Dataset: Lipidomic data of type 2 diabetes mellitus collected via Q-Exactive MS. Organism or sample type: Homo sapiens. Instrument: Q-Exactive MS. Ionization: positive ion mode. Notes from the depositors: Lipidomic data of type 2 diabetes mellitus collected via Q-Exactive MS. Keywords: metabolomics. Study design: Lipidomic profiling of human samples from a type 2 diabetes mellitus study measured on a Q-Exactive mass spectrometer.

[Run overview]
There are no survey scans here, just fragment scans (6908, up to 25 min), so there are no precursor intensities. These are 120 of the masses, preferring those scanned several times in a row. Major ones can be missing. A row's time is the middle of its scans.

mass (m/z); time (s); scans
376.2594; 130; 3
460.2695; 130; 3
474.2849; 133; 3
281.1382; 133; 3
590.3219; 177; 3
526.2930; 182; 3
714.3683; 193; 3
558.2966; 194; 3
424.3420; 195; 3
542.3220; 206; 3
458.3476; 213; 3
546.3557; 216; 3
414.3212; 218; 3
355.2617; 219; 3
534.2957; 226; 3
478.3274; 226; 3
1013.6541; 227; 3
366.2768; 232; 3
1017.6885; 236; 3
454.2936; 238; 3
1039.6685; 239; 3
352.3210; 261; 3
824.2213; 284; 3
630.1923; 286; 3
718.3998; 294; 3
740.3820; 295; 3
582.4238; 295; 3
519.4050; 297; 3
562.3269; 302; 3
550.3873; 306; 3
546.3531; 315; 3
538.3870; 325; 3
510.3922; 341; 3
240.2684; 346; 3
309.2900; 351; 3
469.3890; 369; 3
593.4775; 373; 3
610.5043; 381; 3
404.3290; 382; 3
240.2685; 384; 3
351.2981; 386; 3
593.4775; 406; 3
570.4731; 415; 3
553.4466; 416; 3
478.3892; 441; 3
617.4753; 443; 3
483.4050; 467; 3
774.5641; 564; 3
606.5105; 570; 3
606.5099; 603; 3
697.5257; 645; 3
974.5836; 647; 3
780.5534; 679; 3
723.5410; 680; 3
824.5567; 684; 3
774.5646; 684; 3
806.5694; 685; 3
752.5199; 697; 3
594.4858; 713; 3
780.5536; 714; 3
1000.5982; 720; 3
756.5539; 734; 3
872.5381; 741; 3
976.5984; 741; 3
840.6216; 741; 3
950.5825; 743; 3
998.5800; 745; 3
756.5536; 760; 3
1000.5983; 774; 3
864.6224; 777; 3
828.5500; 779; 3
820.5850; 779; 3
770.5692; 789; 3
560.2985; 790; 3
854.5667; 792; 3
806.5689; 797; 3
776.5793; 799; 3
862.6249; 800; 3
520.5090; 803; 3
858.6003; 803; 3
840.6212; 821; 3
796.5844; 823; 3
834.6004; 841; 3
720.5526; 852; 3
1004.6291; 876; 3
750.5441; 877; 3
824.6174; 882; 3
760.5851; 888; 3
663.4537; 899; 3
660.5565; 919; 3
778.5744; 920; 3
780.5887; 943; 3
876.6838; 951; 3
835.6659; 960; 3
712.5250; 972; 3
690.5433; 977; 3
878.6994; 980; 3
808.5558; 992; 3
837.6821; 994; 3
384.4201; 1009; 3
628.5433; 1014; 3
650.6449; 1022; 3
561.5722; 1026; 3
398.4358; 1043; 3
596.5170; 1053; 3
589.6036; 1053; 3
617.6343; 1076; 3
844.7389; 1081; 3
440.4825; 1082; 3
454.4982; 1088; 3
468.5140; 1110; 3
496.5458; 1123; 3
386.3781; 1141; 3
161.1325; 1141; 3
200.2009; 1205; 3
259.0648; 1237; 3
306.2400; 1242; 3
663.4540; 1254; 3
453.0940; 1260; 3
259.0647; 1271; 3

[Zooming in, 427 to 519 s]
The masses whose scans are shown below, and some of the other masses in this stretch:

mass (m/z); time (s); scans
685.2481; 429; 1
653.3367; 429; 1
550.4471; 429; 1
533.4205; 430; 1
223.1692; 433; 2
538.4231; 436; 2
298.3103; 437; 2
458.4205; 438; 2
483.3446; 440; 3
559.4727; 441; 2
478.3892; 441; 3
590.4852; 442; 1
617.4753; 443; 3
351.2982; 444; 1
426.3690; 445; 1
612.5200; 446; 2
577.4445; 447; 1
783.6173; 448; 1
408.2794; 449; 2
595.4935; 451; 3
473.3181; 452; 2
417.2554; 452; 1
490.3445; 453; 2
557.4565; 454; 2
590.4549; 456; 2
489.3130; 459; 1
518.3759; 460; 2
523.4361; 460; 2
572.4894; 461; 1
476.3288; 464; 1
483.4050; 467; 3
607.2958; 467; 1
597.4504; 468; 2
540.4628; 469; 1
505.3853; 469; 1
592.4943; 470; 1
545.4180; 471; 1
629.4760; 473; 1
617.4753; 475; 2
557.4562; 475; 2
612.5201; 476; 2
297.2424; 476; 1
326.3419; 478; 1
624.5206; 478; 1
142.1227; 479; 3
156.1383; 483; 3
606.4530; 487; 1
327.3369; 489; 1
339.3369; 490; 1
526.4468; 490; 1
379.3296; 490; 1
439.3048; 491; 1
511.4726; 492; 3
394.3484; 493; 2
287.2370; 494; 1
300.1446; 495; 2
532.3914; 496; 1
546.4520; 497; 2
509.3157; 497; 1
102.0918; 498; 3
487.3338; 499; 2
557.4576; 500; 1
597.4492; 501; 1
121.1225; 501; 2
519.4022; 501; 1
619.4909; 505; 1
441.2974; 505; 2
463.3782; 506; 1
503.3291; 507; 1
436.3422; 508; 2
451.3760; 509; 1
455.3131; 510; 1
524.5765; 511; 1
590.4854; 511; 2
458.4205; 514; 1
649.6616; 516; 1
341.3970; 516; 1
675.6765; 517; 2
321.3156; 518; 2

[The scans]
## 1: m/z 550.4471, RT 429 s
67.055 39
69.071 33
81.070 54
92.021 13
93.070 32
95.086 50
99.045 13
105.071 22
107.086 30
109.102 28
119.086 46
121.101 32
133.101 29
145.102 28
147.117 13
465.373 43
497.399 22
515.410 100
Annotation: Ion C33H60NO5+, likely [M+NH4]+ of C33H56O5; structure open. Confidence 0.76.
Peak assignments:
- 515.410 = C33H55O4+
- 497.399 = C33H53O3+
- 465.373 = C32H49O2+
- 147.117 = C11H15+
- 145.102 = C11H13+
- 133.101 = C10H13+
- 121.101 = C9H13+
- 119.086 = C9H11+
- 109.102 = C8H13+
- 107.086 = C8H11+
- 105.071 = C8H9+
- 99.045 = C5H7O2+
- 95.086 = C7H11+
- 93.070 = C7H9+
- 81.070 = C6H9+
- 69.071 = C5H9+
- 67.055 = C5H7+

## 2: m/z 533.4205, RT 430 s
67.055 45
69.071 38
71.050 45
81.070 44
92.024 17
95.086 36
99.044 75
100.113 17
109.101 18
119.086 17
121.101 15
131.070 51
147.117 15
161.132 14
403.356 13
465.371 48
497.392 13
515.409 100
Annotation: Appears at about the same time as scan 1, and together they fit one molecule, C33H56O5, as [M+NH4]+ there and [M+H]+ here. So this ion is probably C33H57O5+.
Peak assignments:
- 161.132 = C12H17+
- 147.117 = C11H15+
- 131.070 = C6H11O3+
- 121.101 = C9H13+
- 119.086 = C9H11+
- 109.101 = C8H13+
- 99.044 = C5H7O2+
- 95.086 = C7H11+
- 81.070 = C6H9+
- 71.050 = C4H7O+
- 69.071 = C5H9+
- 67.055 = C5H7+

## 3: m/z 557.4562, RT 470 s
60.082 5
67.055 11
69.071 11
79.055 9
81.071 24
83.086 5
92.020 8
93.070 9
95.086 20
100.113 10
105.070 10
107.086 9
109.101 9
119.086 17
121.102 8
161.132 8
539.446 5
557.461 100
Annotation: Composition C36H61O4+; not identified further. Confidence 1.00. Likely class: Fatty Acyls.
Peak assignments:
- 557.461 = precursor
- 539.446 = C36H59O3+
- 121.102 = C9H13+
- 119.086 = C9H11+
- 109.101 = C8H13+
- 107.086 = C8H11+
- 105.070 = C8H9+
- 95.086 = C7H11+
- 93.070 = C7H9+
- 83.086 = C6H11+
- 81.071 = C6H9+
- 79.055 = C6H7+
- 69.071 = C5H9+
- 67.055 = C5H7+

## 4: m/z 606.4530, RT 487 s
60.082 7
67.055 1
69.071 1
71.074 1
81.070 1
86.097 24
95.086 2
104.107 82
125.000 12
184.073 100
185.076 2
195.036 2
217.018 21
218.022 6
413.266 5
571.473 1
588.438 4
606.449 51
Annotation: By mass alone: 104.107 C5H14NO+, 86.097 C5H12N+. Possible markers: 104.107 (choline).

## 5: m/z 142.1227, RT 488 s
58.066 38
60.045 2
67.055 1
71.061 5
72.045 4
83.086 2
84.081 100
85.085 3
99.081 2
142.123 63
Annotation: Ion C8H16NO+, likely [M+H]+ of C8H15NO; structure open. Confidence 0.72.
Peak assignments:
- 142.123 = precursor
- 84.081 = C5H10N+
- 58.066 = C3H8N+

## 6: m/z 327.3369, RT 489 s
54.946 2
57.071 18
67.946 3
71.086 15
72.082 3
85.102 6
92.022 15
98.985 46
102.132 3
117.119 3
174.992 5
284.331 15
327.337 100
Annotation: Ion C20H43N2O+, likely [M+H]+ of C20H42N2O; structure open.

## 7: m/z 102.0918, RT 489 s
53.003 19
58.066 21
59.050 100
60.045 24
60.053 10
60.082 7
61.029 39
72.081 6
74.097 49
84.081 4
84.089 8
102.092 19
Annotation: Best ion formula, uncertain: C5H12NO+. Confidence 0.90.
Peak assignments:
- 102.092 = precursor
- 74.097 = C4H12N+
- 72.081 = C4H10N+
- 60.082 = C3H10N+
- 60.045 = C2H6NO+
- 59.050 = C3H7O+
- 58.066 = C3H8N+

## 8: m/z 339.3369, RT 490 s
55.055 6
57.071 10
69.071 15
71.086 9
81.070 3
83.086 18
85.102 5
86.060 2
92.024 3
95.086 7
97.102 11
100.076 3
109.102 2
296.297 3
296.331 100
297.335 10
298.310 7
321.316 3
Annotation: [M+H]+ of C21H42N2O; a weak lead is [(Z)-icos-11-enyl]urea, CCCCCCCCC=CCCCCCCCCCCNC(N)=O or something close to it. Confidence 0.50. Likely class: Carboximidic acids and derivatives.
Peak assignments:
- 296.331 = C20H42N+
- 97.102 = C7H13+
- 95.086 = C7H11+
- 85.102 = C6H13+
- 83.086 = C6H11+
- 71.086 = C5H11+
- 69.071 = C5H9+
- 57.071 = C4H9+
- 55.055 = C4H7+

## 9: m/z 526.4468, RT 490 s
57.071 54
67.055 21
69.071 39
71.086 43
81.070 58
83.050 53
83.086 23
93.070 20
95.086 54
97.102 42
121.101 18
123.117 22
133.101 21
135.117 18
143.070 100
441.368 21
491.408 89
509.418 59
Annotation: Ion C31H60NO5+, likely [M+NH4]+ of C31H56O5; structure open. Confidence 0.73.
Peak assignments:
- 143.070 = C7H11O3+
- 135.117 = C10H15+
- 133.101 = C10H13+
- 123.117 = C9H15+
- 121.101 = C9H13+
- 97.102 = C7H13+
- 95.086 = C7H11+
- 93.070 = C7H9+
- 83.086 = C6H11+
- 83.050 = C5H7O+
- 81.070 = C6H9+
- 71.086 = C5H11+
- 69.071 = C5H9+
- 67.055 = C5H7+
- 57.071 = C4H9+

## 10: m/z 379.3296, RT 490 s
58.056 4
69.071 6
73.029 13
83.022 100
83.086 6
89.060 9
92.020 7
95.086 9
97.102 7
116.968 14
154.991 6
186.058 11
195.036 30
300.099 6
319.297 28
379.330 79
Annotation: By mass alone: 97.102 C7H13+, 95.086 C7H11+, 89.060 C4H9O2+, 73.029 C3H5O2+, 69.071 C5H9+.

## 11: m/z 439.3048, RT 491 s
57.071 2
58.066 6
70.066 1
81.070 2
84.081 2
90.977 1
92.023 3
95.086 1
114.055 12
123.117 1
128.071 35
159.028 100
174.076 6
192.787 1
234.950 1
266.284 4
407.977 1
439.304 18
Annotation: By mass alone: 128.071 C6H10NO2+, 114.055 C5H8NO2+, 58.066 C3H8N+.

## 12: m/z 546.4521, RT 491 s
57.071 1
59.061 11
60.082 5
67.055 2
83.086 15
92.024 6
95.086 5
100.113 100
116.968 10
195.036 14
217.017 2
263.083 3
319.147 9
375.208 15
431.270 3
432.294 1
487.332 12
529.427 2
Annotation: Tentative formulas, best first: C34H60NO4+, score 0.53. Assuming C34H60NO4+: fragments: 95.086 C7H11+, 83.086 C6H11+.

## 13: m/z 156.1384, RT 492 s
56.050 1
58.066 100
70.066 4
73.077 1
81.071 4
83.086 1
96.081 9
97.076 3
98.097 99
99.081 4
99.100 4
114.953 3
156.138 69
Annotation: [M+H]+ of C9H17NO; best candidate, uncertain: Triacetonamine, CC1(C)CC(=O)CC(C)(C)N1. Confidence 0.66.
Peak assignments:
- 156.138 = precursor
- 98.097 = C6H12N+
- 96.081 = C6H10N+
- 81.071 = C6H9+
- 58.066 = C3H8N+
Candidates for C9H17NO [M+H]+, with the chance of each:
- Triacetonamine, CC1(C)CC(=O)CC(C)(C)N1: 0.66
- other: 0.34

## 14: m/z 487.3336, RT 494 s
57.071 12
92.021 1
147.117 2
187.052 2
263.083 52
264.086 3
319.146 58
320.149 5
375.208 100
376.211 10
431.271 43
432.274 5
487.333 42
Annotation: Ion C30H48O3P+, likely [M+H]+ of C30H47O3P; structure open.

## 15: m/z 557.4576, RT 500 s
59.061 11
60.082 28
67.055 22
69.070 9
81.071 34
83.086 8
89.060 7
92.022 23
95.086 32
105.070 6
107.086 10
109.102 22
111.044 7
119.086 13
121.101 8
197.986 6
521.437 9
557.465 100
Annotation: Losses from the precursor: 2 H2O to 521.437. By mass alone: 121.101 C9H13+, 119.086 C9H11+, 111.044 C6H7O2+, 109.102 C8H13+, 107.086 C8H11+, 105.070 C8H9+, 95.086 C7H11+, 89.060 C4H9O2+, 83.086 C6H11+, 81.071 C6H9+, 69.070 C5H9+, 67.055 C5H7+. Possible markers: 89.060 (polyethylene glycol unit).

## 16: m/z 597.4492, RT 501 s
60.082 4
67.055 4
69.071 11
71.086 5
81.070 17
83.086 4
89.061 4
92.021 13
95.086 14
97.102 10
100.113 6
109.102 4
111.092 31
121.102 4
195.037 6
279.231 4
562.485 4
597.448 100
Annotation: Best ion formula, uncertain: C36H62NaO5+. Another ion of the same compound would help confirm this. Confidence 0.77.
Peak assignments:
- 597.448 = precursor
- 279.231 = C16H32NaO2+
- 121.102 = C9H13+
- 109.102 = C8H13+
- 97.102 = C7H13+
- 95.086 = C7H11+
- 83.086 = C6H11+
- 81.070 = C6H9+
- 71.086 = C5H11+
- 69.071 = C5H9+
- 67.055 = C5H7+

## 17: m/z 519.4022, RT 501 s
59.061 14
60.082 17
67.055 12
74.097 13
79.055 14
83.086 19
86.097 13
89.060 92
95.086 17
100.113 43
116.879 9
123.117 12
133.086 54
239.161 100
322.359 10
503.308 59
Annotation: By mass alone: 133.086 C6H13O3+, 123.117 C9H15+, 100.113 C6H14N+, 95.086 C7H11+, 89.060 C4H9O2+, 86.097 C5H12N+, 83.086 C6H11+, 79.055 C6H7+, 74.097 C4H12N+, 59.061 C2H7N2+. Possible markers: 133.086 (polyethylene glycol unit), 89.060 (polyethylene glycol unit).

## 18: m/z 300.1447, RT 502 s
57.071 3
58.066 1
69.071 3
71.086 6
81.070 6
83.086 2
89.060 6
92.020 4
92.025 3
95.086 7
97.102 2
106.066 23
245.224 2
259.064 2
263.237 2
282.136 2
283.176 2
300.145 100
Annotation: Best ion formula, uncertain: C14H22NO6+. A better scan would help confirm this. Confidence 0.80.
Peak assignments:
- 300.145 = precursor
- 106.066 = C7H8N+
- 97.102 = C7H13+
- 95.086 = C7H11+
- 92.025 = C6H4O+•
- 89.060 = C4H9O2+
- 83.086 = C6H11+
- 81.070 = C6H9+
- 71.086 = C5H11+
- 69.071 = C5H9+
- 58.066 = C3H8N+
- 57.071 = C4H9+

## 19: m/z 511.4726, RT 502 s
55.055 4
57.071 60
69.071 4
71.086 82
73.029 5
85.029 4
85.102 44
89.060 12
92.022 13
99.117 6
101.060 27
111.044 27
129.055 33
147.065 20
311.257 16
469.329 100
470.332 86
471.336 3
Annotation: Composition C32H63O4+; not identified further. Confidence 0.99. Likely class: Fatty Acyls.
Peak assignments:
- 147.065 = C6H11O4+
- 129.055 = C6H9O3+
- 111.044 = C6H7O2+
- 101.060 = C5H9O2+
- 99.117 = C7H15+
- 85.102 = C6H13+
- 85.029 = C4H5O2+
- 73.029 = C3H5O2+
- 71.086 = C5H11+
- 57.071 = C4H9+

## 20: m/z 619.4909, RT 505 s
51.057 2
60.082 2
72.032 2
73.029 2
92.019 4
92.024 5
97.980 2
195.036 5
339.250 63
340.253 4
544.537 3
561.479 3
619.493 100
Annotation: Best ion formula, uncertain: C36H68NaO6+. A better scan would help confirm this.

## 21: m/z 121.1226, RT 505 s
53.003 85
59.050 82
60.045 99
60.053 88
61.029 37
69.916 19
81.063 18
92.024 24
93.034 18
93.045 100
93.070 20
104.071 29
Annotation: No annotation.

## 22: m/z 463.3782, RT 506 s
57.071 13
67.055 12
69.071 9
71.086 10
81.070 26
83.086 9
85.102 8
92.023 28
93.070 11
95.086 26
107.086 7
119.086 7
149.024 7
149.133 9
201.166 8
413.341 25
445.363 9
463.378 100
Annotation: Best ion formula, uncertain: C29H51O4+. Confidence 0.52.
Peak assignments:
- 463.378 = precursor
- 149.133 = C11H17+
- 149.024 = C8H5O3+
- 119.086 = C9H11+
- 107.086 = C8H11+
- 95.086 = C7H11+
- 93.070 = C7H9+
- 85.102 = C6H13+
- 83.086 = C6H11+
- 81.070 = C6H9+
- 71.086 = C5H11+
- 69.071 = C5H9+
- 67.055 = C5H7+
- 57.071 = C4H9+

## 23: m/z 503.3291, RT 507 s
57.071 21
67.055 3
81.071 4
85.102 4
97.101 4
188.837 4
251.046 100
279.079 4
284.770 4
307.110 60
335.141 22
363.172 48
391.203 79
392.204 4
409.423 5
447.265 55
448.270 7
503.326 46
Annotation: Composition C30H48O4P+; not identified further.

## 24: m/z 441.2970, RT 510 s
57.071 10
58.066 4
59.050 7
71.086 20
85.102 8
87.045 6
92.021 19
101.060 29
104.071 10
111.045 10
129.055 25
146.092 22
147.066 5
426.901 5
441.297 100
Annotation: [M+Na]+ of C26H42O4; a weak lead is Diisononyl phthalate, CC(C)CCCCCCOC(=O)c1ccccc1C(=O)OCCCCCCC(C)C or something close to it. Another ion of the same compound would help confirm this. Confidence 0.55.
Peak assignments:
- 441.297 = precursor
- 147.066 = C6H11O4+
- 129.055 = C6H9O3+
- 111.045 = C6H7O2+
- 101.060 = C5H9O2+
- 87.045 = C4H7O2+
- 85.102 = C6H13+
- 71.086 = C5H11+
- 59.050 = C3H7O+
- 57.071 = C4H9+

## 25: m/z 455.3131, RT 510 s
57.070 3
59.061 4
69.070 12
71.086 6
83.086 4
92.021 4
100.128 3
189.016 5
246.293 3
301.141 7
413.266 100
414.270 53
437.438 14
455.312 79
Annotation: By mass alone: 71.086 C5H11+, 69.070 C5H9+.

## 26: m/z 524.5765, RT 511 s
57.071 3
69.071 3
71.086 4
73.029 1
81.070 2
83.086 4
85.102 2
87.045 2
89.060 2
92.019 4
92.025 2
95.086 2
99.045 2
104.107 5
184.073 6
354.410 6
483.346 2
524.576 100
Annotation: By mass alone: 104.107 C5H14NO+, 99.045 C5H7O2+, 95.086 C7H11+, 92.025 C4H2N3+, 89.060 C4H9O2+, 87.045 C4H7O2+, 85.102 C6H13+, 83.086 C6H11+, 81.070 C6H9+, 73.029 C3H5O2+, 71.086 C5H11+, 69.071 C5H9+. Possible markers: 104.107 (choline), 89.060 (polyethylene glycol unit).

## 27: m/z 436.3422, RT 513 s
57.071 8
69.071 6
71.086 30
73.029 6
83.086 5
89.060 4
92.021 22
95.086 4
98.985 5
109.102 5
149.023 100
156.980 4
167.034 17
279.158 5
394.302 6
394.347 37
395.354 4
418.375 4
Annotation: Ion C26H46NO4+, likely [M+NH4]+ of C26H42O4; structure open. Confidence 0.85. Likely class: Benzene and substituted derivatives.
Peak assignments:
- 167.034 = C8H7O4+
- 149.023 = C8H5O3+
- 109.102 = C8H13+
- 95.086 = C7H11+
- 83.086 = C6H11+
- 73.029 = C3H5O2+
- 71.086 = C5H11+
- 69.071 = C5H9+
- 57.071 = C4H9+
Candidates for C26H42O4 [M+NH4]+, with the chance of each:
- Dinonyl phthalate, CCCCCCCCCOC(=O)c1ccccc1C(=O)OCCCCCCCCC: 0.11
- Octyl decyl phthalate, CCCCCCCCCCOC(=O)c1ccccc1C(=O)OCCCCCCCC: 0.05
- 1-O-heptyl 2-O-undecyl benzene-1,2-dicarboxylate, CCCCCCCCCCCOC(=O)c1ccccc1C(=O)OCCCCCCC: 0.04
- bis(2-ethylheptyl) benzene-1,2-dicarboxylate, CCCCCC(CC)COC(=O)c1ccccc1C(=O)OCC(CC)CCCCC: 0.03
- other: 0.77

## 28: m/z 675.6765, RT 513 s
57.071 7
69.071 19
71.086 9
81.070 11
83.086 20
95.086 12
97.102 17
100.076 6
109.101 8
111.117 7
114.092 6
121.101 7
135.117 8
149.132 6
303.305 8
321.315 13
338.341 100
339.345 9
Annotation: Composition C44H87N2O2+; not identified further.

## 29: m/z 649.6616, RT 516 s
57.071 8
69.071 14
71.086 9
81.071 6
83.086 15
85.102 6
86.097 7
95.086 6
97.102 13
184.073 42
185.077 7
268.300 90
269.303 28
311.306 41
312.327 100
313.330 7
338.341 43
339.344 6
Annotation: By mass alone: 97.102 C7H13+, 95.086 C7H11+, 86.097 C5H12N+, 85.102 C6H13+, 83.086 C6H11+, 81.071 C6H9+, 71.086 C5H11+.

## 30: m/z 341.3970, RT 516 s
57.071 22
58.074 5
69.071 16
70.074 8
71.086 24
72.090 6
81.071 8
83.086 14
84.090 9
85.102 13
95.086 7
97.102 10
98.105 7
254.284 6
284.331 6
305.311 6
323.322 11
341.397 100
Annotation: Best ion formula, uncertain: C23H50N+. The selected precursor is its M+1 isotope peak.

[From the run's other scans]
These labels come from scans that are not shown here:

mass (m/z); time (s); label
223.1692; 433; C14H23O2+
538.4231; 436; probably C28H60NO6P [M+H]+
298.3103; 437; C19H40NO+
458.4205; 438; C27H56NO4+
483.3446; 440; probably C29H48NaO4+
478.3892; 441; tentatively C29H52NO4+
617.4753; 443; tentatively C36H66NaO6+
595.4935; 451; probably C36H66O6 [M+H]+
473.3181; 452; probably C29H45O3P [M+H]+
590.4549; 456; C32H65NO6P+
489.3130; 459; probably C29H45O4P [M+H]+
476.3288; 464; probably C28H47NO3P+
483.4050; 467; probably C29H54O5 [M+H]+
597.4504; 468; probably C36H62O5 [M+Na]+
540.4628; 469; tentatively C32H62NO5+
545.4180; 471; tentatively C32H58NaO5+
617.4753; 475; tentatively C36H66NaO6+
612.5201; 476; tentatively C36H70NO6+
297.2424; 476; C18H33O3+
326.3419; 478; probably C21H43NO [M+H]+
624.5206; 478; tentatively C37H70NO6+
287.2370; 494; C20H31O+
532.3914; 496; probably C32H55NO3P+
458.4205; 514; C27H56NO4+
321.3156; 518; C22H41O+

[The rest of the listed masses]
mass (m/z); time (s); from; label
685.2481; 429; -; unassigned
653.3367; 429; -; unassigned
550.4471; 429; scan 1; probably C33H56O5 [M+NH4]+
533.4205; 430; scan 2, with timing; probably [M+H]+ of the molecule that gives 550.4471 (C33H56O5)
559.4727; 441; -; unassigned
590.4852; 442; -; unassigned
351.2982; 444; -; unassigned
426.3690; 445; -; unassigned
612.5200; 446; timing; probably [M+NH4]+ of the molecule that gives 595.4935 (C36H66O6)
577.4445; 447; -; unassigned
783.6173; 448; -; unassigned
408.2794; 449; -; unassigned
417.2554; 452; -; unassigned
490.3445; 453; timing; probably [M+NH4]+ of the molecule that gives 473.3181 (C29H45O3P)
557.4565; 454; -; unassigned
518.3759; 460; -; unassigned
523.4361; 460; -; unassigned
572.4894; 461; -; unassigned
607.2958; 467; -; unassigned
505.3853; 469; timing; probably [M+Na]+ of the molecule that gives 483.4050 (C29H54O5)
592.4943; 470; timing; probably [M+NH4]+ of the molecule that gives 597.4504 (C36H62O5)
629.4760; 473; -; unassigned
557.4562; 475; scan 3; C36H61O4+
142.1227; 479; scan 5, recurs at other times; probably C8H15NO [M+H]+ (perhaps background, or a peak's tail)
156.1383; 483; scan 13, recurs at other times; tentatively Triacetonamine, C9H17NO [M+H]+, usually a lab contaminant (perhaps background, or a peak's tail)
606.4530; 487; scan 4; unassigned
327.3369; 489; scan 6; probably C20H42N2O [M+H]+
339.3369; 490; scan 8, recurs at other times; tentatively [(Z)-icos-11-enyl]urea or an isomer, C21H42N2O [M+H]+ (perhaps background, or a peak's tail)
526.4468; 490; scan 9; probably C31H56O5 [M+NH4]+
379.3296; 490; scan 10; unassigned
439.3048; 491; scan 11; unassigned
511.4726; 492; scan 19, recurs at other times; C32H63O4+ (perhaps background, or a peak's tail)
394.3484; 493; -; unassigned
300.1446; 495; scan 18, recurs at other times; tentatively C14H22NO6+ (perhaps background, or a peak's tail)
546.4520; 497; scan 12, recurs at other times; unassigned (perhaps background, or a peak's tail)
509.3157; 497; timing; probably [M+Na]+ of the molecule that gives 487.3338 (C30H47O3P)
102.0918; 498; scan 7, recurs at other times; tentatively C5H12NO+ (perhaps background, or a peak's tail)
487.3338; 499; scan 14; probably C30H47O3P [M+H]+
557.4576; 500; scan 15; unassigned
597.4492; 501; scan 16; tentatively C36H62NaO5+
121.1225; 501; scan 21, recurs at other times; unassigned (perhaps background, or a peak's tail)
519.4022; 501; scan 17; unassigned
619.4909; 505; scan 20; tentatively C36H68NaO6+
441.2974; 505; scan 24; tentatively Diisononyl phthalate or an isomer, C26H42O4 [M+Na]+, usually a lab contaminant
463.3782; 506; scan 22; tentatively C29H51O4+
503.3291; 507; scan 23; probably C30H48O4P+
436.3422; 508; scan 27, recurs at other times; probably C26H42O4 [M+NH4]+ (perhaps background, or a peak's tail)
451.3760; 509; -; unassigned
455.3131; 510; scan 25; unassigned
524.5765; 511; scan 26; unassigned
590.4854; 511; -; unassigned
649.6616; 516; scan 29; unassigned
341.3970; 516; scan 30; perhaps an isotope peak of C23H50N+
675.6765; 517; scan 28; probably C44H87N2O2+

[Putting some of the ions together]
- At 429 s, 2 masses probably come from one molecule, C33H56O5: 550.4471 [M+NH4]+ and 533.4205 [M+H]+.
- At 451 s, 2 masses probably come from one molecule, C36H66O6: 595.4935 [M+H]+ and 612.5200 [M+NH4]+.
- At 452 s, 2 masses probably come from one molecule, C29H45O3P: 473.3181 [M+H]+ and 490.3445 [M+NH4]+.
- At 467 s, 2 masses probably come from one molecule, C29H54O5: 483.4050 [M+H]+ and 505.3853 [M+Na]+.
- At 468 s, 2 masses probably come from one molecule, C36H62O5: 597.4504 [M+Na]+ and 592.4943 [M+NH4]+.
- At 499 s, 2 masses probably come from one molecule, C30H47O3P: 487.3338 [M+H]+ and 509.3157 [M+Na]+.